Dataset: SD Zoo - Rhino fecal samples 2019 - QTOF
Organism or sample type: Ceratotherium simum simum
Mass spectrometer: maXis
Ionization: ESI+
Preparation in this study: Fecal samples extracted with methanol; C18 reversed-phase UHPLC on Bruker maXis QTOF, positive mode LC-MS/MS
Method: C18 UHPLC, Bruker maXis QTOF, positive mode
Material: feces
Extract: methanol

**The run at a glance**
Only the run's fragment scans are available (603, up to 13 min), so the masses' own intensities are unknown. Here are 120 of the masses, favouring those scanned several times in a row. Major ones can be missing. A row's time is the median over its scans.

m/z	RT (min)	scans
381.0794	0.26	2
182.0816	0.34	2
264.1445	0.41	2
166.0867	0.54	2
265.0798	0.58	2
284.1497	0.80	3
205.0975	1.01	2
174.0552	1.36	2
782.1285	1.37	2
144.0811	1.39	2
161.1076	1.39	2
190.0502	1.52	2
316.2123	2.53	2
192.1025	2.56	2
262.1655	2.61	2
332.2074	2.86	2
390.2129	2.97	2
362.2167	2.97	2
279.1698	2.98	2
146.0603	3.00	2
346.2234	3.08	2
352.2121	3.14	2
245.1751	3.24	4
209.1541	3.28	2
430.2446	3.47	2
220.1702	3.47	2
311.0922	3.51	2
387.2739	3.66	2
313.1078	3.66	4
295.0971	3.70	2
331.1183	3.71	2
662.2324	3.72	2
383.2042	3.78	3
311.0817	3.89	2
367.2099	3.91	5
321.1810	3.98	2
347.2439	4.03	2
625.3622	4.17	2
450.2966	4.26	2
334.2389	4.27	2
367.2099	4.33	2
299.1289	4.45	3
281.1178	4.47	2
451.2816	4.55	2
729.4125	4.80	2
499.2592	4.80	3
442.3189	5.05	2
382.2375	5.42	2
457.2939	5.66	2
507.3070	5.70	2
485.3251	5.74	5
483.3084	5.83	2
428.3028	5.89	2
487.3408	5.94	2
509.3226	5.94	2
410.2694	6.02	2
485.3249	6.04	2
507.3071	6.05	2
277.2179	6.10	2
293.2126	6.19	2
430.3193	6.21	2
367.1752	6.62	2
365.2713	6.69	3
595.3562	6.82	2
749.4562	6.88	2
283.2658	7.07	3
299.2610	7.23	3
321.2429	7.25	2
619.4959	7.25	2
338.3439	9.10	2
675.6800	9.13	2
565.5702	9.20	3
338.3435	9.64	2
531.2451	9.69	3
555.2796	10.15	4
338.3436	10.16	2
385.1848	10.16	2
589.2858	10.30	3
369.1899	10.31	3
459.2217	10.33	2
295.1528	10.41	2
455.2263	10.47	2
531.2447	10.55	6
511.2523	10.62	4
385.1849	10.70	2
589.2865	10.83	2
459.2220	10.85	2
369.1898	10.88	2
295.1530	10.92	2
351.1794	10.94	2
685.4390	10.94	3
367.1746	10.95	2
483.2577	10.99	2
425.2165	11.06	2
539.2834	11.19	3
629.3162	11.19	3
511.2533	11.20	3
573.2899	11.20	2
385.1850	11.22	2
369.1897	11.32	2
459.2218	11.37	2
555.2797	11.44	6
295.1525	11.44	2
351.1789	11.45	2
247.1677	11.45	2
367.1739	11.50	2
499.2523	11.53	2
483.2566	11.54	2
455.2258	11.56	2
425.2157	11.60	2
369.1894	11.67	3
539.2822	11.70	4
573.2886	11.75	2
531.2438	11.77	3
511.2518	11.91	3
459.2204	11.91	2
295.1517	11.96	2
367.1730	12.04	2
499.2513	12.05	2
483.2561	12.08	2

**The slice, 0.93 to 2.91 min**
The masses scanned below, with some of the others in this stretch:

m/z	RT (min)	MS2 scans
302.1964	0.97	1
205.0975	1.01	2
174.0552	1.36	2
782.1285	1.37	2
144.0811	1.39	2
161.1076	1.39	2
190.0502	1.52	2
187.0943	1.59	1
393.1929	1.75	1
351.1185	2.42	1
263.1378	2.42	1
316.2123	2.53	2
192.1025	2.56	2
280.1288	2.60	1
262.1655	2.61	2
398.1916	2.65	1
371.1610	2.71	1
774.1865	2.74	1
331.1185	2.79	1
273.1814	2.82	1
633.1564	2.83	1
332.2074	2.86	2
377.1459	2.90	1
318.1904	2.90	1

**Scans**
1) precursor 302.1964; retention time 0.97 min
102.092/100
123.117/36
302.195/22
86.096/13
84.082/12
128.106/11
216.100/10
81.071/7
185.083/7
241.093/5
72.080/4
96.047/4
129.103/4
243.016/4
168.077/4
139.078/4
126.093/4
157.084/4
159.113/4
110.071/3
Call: C15H28NO5+; most likely C15H27NO5 as [M+H]+. No structure assigned. (p = 0.83).
Peak assignments:
- m/z 72.080 C4H10N+
- m/z 81.071 C6H9+
- m/z 84.082 C5H10N+
- m/z 86.096 C5H12N+
- m/z 102.092 C5H12NO+
- m/z 123.117 C9H15+ (C6H13NO5 lost)
- m/z 126.093 C7H12NO+ (C8H16O4 lost)
- m/z 185.083 C9H13O4+ (C6H15NO lost)
- m/z 302.195 C15H28NO5+ precursor
Ranked candidates for C15H27NO5 [M+H]+:
- 23% CC1(C)CC(O)CC(C)(C)N1CCOC(=O)CCC(=O)O
- 17% CC1(C)CC(OC(=O)CCC(=O)O)CC(C)(C)N1CCO
- 60% none of these

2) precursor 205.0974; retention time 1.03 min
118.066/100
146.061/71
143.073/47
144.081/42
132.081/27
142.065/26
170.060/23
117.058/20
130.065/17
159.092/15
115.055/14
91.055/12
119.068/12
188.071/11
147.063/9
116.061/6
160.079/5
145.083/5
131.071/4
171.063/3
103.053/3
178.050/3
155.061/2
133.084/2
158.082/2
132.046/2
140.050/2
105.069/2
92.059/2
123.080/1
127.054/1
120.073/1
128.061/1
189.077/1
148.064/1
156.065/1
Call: [M+H]+ of Tryptophan (C11H12N2O2); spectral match. NC(Cc1c[nH]c2ccccc12)C(=O)O.
Peak assignments:
- m/z 91.055 C7H7+ (C4H6N2O2 lost)
- m/z 115.055 C9H7+ (C2H6N2O2 lost)
- m/z 117.058 C8H7N+•
- m/z 118.066 C8H8N+ (piece *c1c[nH]c2ccccc12)
- m/z 127.054 C10H7+ (CH6N2O2 lost)
- m/z 130.065 C9H8N+ indolylmethyl (quinolinium)
- m/z 132.081 C9H10N+ (piece *Cc1c[nH]c2ccccc12)
- m/z 142.065 C10H8N+ (CH5NO2 lost)
- m/z 143.073 C10H9N+•
- m/z 144.081 C10H10N+ (CH3NO2 lost)
- m/z 146.061 C9H8NO+ (C2H5NO lost)
- m/z 159.092 C10H11N2+ tryptophan immonium
- m/z 170.060 C11H8NO+ (H2O + NH3 lost)
- m/z 188.071 C11H10NO2+ (NH3 lost)

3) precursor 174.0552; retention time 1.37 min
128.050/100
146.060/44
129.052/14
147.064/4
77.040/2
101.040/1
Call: Ion formula C10H8NO2+; adduct and structure open. (p = 1.00).
Peak assignments:
- m/z 128.050 C9H6N+ (CH2O2 lost)
- m/z 146.060 C9H8NO+ (CO lost)

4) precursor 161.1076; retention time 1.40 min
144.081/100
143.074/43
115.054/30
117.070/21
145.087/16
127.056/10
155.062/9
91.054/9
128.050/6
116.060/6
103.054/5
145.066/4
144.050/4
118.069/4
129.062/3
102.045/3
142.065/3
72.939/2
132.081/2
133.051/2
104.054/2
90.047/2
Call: [M+H]+ of C10H12N2, probably Tryptamine, NCCc1c[nH]c2ccccc12.

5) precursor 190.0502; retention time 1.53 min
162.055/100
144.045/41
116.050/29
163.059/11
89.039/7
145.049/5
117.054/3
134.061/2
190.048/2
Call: [M+H]+ of Kynurenic acid (C10H7NO3); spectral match. O=C(O)c1cc(O)c2ccccc2n1 Alternative with the same formula: 1-oxo-1,2-dihydroisoquinoline-3-carboxylic acid (O=C(O)c1cc2ccccc2c(=O)[nH]1).
Peak assignments:
- m/z 89.039 C7H5+ (C3H3NO3 lost)
- m/z 116.050 C8H6N+ (C2H2O3 lost)
- m/z 134.061 C8H8NO+ (C2O2 lost)
- m/z 144.045 C9H6NO+ (CH2O2 lost)
- m/z 162.055 C9H8NO2+ (CO lost)

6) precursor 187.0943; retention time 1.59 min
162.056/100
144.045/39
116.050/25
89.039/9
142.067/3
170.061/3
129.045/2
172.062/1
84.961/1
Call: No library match. No confident formula.

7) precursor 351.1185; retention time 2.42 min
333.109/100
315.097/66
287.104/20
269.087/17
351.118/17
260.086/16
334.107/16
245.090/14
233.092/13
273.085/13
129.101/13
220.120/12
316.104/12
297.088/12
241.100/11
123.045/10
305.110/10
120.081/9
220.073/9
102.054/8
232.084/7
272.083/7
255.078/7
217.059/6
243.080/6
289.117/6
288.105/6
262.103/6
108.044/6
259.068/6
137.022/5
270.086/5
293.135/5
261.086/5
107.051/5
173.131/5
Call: C16H19N2O7+; most likely C16H18N2O7 as [M+H]+. No structure assigned. (p = 0.85).
Peak assignments:
- m/z 120.081 C8H10N+
- m/z 232.084 C9H14NO6+ (C7H5NO lost)
- m/z 241.100 C14H13N2O2+ (C2H6O5 lost)
- m/z 243.080 C13H11N2O3+ (C3H8O4 lost)
- m/z 245.090 C10H15NO6+•
- m/z 255.078 C14H11N2O3+
- m/z 273.085 C11H15NO7+•
- m/z 287.104 C15H15N2O4+ (CH2O2 + H2O lost)
- m/z 297.088 C16H13N2O4+ (3 H2O lost)
- m/z 333.109 C16H17N2O6+ (H2O lost)
- m/z 351.118 C16H19N2O7+ precursor

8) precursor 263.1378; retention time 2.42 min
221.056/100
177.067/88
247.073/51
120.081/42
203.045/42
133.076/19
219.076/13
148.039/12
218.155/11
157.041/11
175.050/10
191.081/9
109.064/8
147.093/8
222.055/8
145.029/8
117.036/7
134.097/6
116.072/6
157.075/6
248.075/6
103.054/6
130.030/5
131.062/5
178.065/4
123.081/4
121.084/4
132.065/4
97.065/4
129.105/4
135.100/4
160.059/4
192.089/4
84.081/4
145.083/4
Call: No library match. No confident formula. Fragments with one fitting formula: 134.097 C9H12N+, 120.081 C8H10N+, 116.072 C5H10NO2+. Possible markers: 120.081 (phenylalanine immonium).

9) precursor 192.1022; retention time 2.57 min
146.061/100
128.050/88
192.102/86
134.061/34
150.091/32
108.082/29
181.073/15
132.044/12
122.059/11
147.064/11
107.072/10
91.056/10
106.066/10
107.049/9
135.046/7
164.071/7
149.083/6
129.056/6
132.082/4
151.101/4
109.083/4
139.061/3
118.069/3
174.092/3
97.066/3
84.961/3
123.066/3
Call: Ion formula C11H14NO2+; adduct and structure open. (p = 1.00).
Peak assignments:
- m/z 106.066 C7H8N+ (C4H6O2 lost)
- m/z 107.049 C7H7O+ (C4H7NO lost)
- m/z 108.082 C7H10N+ (C4H4O2 lost)
- m/z 128.050 C9H6N+
- m/z 132.082 C9H10N+ (C2H4O2 lost)
- m/z 134.061 C8H8NO+ (C3H6O lost)
- m/z 135.046 C8H7O2+ (C3H7N lost)
- m/z 146.061 C9H8NO+ (C2H6O lost)
- m/z 164.071 C9H10NO2+ (C2H4 lost)
- m/z 192.102 C11H14NO2+ precursor

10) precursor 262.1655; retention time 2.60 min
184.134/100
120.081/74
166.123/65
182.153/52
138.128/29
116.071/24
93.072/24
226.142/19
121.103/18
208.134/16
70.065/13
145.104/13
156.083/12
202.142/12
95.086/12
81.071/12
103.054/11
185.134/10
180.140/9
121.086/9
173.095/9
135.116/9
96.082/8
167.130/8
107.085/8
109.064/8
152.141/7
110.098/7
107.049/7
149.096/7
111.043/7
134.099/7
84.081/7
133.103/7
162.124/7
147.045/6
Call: C12H24NO5+; most likely C12H23NO5 as [M+H]+. No structure assigned. (p = 0.97).
Peak assignments:
- m/z 70.065 C4H8N+ (C8H16O5 lost)
- m/z 81.071 C6H9+ (C6H15NO5 lost)
- m/z 84.081 C5H10N+ (C7H14O5 lost)
- m/z 95.086 C7H11+ (C5H13NO5 lost)
- m/z 96.082 C6H10N+ (C6H14O5 lost)
- m/z 103.054 C8H7+
- m/z 107.049 C7H7O+
- m/z 107.085 C8H11+
- m/z 110.098 C7H12N+ (C5H12O5 lost)
- m/z 116.071 C5H10NO2+ (C7H14O3 lost)
- m/z 120.081 C8H10N+
- m/z 133.103 C10H13+
- m/z 138.128 C9H16N+ (C3H8O5 lost)
- m/z 149.096 C10H13O+
- m/z 180.140 C11H18NO+
- m/z 184.134 C10H18NO2+ (C2H6O3 lost)
- m/z 208.134 C12H18NO2+ (3 H2O lost)

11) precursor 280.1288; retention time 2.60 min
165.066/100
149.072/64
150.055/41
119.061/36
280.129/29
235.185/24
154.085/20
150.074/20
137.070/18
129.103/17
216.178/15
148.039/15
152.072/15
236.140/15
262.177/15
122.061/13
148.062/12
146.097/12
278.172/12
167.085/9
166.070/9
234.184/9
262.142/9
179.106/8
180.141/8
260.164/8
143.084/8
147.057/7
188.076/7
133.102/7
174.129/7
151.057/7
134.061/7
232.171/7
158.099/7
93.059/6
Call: Ion formula C13H18N3O4+; adduct and structure open. (p = 0.93).
Peak assignments:
- m/z 119.061 C7H7N2+ (C6H11NO4 lost)
- m/z 122.061 C7H8NO+ (C6H10N2O3 lost)
- m/z 129.103 C6H13N2O+ (C7H5NO3 lost)
- m/z 133.102 C10H13+ (C3H5N3O4 lost)
- m/z 134.061 C8H8NO+ (C5H10N2O3 lost)
- m/z 146.097 C10H12N+ (C3H6N2O4 lost)
- m/z 147.057 C8H7N2O+ (C5H11NO3 lost)
- m/z 148.039 C8H6NO2+ (C5H12N2O2 lost)
- m/z 148.062 C5H10NO4+ (C8H8N2 lost)
- m/z 149.072 C8H9N2O+ (C5H9NO3 lost)
- m/z 150.055 C8H8NO2+ (C5H10N2O2 lost)
- m/z 152.072 C8H10NO2+ (C5H8N2O2 lost)
- m/z 165.066 C8H9N2O2+ (C5H9NO2 lost)
- m/z 174.129 C12H16N+ (CH2N2O4 lost)
- m/z 180.141 C11H18NO+ (C2N2O3 lost)
- m/z 236.140 C12H18N3O2+ (CO2 lost)
- m/z 280.129 C13H18N3O4+ precursor
Ranked candidates for C13H17N3O4 [M+H]+:
- 12% Cc1ncc(CO)c(C=NN2CCCC2C(=O)O)c1O (in silico)
- 88% none of these

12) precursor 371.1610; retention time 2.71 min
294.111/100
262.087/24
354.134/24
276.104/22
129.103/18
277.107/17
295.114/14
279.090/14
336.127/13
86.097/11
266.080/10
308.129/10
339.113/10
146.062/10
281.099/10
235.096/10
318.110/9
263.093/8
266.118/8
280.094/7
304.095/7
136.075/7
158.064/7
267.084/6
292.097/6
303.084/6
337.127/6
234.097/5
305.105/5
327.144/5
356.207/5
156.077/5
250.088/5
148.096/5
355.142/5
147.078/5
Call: Ion formula probably C20H23N2O5+. This scan alone may not settle the call. (p = 0.78).
Peak assignments:
- m/z 86.097 C5H12N+
- m/z 129.103 C6H13N2O+
- m/z 146.062 C9H8NO+
- m/z 147.078 C5H11N2O3+
- m/z 250.088 C16H12NO2+ (C4H11NO3 lost)
- m/z 262.087 C17H12NO2+
- m/z 266.118 C17H16NO2+ (C3H7NO3 lost)
- m/z 276.104 C18H14NO2+
- m/z 277.107 C15H17O5+ (C5H6N2 lost)
- m/z 279.090 C17H13NO3+•
- m/z 292.097 C18H14NO3+
- m/z 308.129 C19H18NO3+ (CH5NO2 lost)
- m/z 336.127 C20H18NO4+ (H2O + NH3 lost)
- m/z 354.134 C20H20NO5+ (NH3 lost)

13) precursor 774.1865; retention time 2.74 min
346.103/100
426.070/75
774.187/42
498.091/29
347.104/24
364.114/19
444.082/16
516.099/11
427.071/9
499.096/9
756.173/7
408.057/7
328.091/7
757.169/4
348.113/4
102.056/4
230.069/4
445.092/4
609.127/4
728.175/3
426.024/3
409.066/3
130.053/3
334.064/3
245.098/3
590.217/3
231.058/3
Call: [M+H]+ of C29H36N5O18P; best candidate, uncertain: CC(OP(=O)(O)OCC(O)C(O)C(O)Cn1c2cc(=O)ccc-2cc2c(O)nc(O)nc21)C(=O)NC(CCC(=O)NC(CCC(=O)O)C(=O)O)C(=O)O. (p = 0.56).
Peak assignments:
- m/z 757.169 C29H34N4O18P+ (NH3 lost)
- m/z 774.187 C29H37N5O18P+ precursor
Ranked candidates for C29H36N5O18P [M+H]+:
- 56% CC(OP(=O)(O)OCC(O)C(O)C(O)Cn1c2cc(=O)ccc-2cc2c(O)nc(O)nc21)C(=O)NC(CCC(=O)NC(CCC(=O)O)C(=O)O)C(=O)O
- 44% none of these

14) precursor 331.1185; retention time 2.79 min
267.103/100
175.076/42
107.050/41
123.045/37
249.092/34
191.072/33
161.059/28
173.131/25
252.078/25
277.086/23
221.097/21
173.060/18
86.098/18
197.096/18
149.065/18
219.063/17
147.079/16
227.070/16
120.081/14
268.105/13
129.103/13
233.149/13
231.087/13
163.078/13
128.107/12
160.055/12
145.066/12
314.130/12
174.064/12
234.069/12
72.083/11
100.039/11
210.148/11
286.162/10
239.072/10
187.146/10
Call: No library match. No confident formula. Neutral losses: CH2O2 + H2O to 267.103. Fragments with one fitting formula: 120.081 C8H10N+, 86.098 C5H12N+. Possible markers: 86.098 (leucine or isoleucine immonium).

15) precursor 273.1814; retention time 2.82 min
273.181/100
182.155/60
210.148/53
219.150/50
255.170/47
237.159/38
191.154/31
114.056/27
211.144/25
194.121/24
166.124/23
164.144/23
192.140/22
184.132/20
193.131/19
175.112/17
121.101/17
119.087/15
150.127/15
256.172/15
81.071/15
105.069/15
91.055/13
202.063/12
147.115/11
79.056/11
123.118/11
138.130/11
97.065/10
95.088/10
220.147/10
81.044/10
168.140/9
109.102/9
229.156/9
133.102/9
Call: Ion formula probably C13H25N2O4+. (p = 0.74).
Peak assignments:
- m/z 79.056 C6H7+ (C7H18N2O4 lost)
- m/z 81.044 C4H5N2+ (C9H20O4 lost)
- m/z 81.071 C6H9+ (C7H16N2O4 lost)
- m/z 91.055 C7H7+
- m/z 97.065 C6H9O+ (C7H16N2O3 lost)
- m/z 105.069 C8H9+
- m/z 109.102 C8H13+ (C5H12N2O4 lost)
- m/z 114.056 C5H8NO2+ (C8H17NO2 lost)
- m/z 119.087 C9H11+
- m/z 121.101 C9H13+ (C4H12N2O4 lost)
- m/z 123.118 C9H15+ (C4H10N2O4 lost)
- m/z 133.102 C10H13+
- m/z 147.115 C6H15N2O2+ (C7H10O2 lost)
- m/z 164.144 C11H18N+ (C2H7NO4 lost)
- m/z 166.124 C10H16NO+ (C3H9NO3 lost)
- m/z 168.140 C10H18NO+ (C3H7NO3 lost)
- m/z 175.112 C12H15O+
- m/z 182.155 C11H20NO+ (C2H5NO3 lost)
- m/z 191.154 C12H19N2+
- m/z 192.140 C12H18NO+
- m/z 211.144 C11H19N2O2+ (C2H6O2 lost)
- m/z 219.150 C13H19N2O+ (3 H2O lost)
- m/z 229.156 C11H21N2O3+ (C2H4O lost)
- m/z 255.170 C13H23N2O3+ (H2O lost)
- m/z 273.181 C13H25N2O4+ precursor

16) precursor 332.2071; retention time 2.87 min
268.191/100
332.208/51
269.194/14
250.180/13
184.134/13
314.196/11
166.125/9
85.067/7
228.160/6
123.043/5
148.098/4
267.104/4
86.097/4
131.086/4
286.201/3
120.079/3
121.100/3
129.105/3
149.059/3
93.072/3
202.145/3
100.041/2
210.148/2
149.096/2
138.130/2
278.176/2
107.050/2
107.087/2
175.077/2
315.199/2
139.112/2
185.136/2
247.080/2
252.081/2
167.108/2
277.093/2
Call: C16H30NO6+; most likely C16H29NO6 as [M+H]+. No structure assigned. (p = 0.94).
Peak assignments:
- m/z 148.098 C6H14NO3+ (C10H16O3 lost)
- m/z 166.125 C10H16NO+ (C6H14O5 lost)
- m/z 184.134 C10H18NO2+ (C6H12O4 lost)
- m/z 228.160 C12H22NO3+ (C4H8O3 lost)
- m/z 250.180 C15H24NO2+
- m/z 268.191 C15H26NO3+ (CH2O2 + H2O lost)
- m/z 332.208 C16H30NO6+ precursor

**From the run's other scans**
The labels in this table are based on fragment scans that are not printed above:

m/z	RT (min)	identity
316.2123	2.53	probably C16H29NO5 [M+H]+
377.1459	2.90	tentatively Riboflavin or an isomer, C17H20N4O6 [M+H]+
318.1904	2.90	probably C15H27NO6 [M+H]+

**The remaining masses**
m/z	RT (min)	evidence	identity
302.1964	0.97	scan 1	probably C15H27NO5 [M+H]+
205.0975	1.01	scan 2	putatively Tryptophan, C11H12N2O2 [M+H]+
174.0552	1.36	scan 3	C10H8NO2+
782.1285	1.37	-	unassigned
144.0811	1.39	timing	probably [M+H-NH3]+ of the molecule that gives 161.1076 (likely Tryptamine)
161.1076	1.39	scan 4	likely Tryptamine, C10H12N2 [M+H]+
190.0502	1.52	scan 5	putatively Kynurenic acid or an isomer, C10H7NO3 [M+H]+
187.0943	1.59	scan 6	unassigned
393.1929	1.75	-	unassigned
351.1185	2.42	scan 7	probably C16H18N2O7 [M+H]+
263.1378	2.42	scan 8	unassigned
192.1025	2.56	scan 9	C11H14NO2+
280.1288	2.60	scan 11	C13H18N3O4+
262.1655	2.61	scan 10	probably C12H23NO5 [M+H]+
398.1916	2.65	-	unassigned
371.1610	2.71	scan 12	tentatively C20H23N2O5+
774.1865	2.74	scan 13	tentatively CC(OP(=O)(O)OCC(O)C(O)C(O)Cn1c2cc(=O)ccc-2cc2c(O)nc(O)nc21)C(=O)NC(CCC(=O)NC(CCC(=O)O)C(=O)O)C(=O)O, C29H36N5O18P [M+H]+
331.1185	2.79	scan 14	unassigned
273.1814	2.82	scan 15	tentatively C13H25N2O4+
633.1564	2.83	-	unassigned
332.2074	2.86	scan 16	probably C16H29NO6 [M+H]+

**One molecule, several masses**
- At 1.39 min, 2 masses probably come from one molecule, likely Tryptamine (C10H12N2): 161.1076 [M+H]+ and 144.0811 [M+H-NH3]+.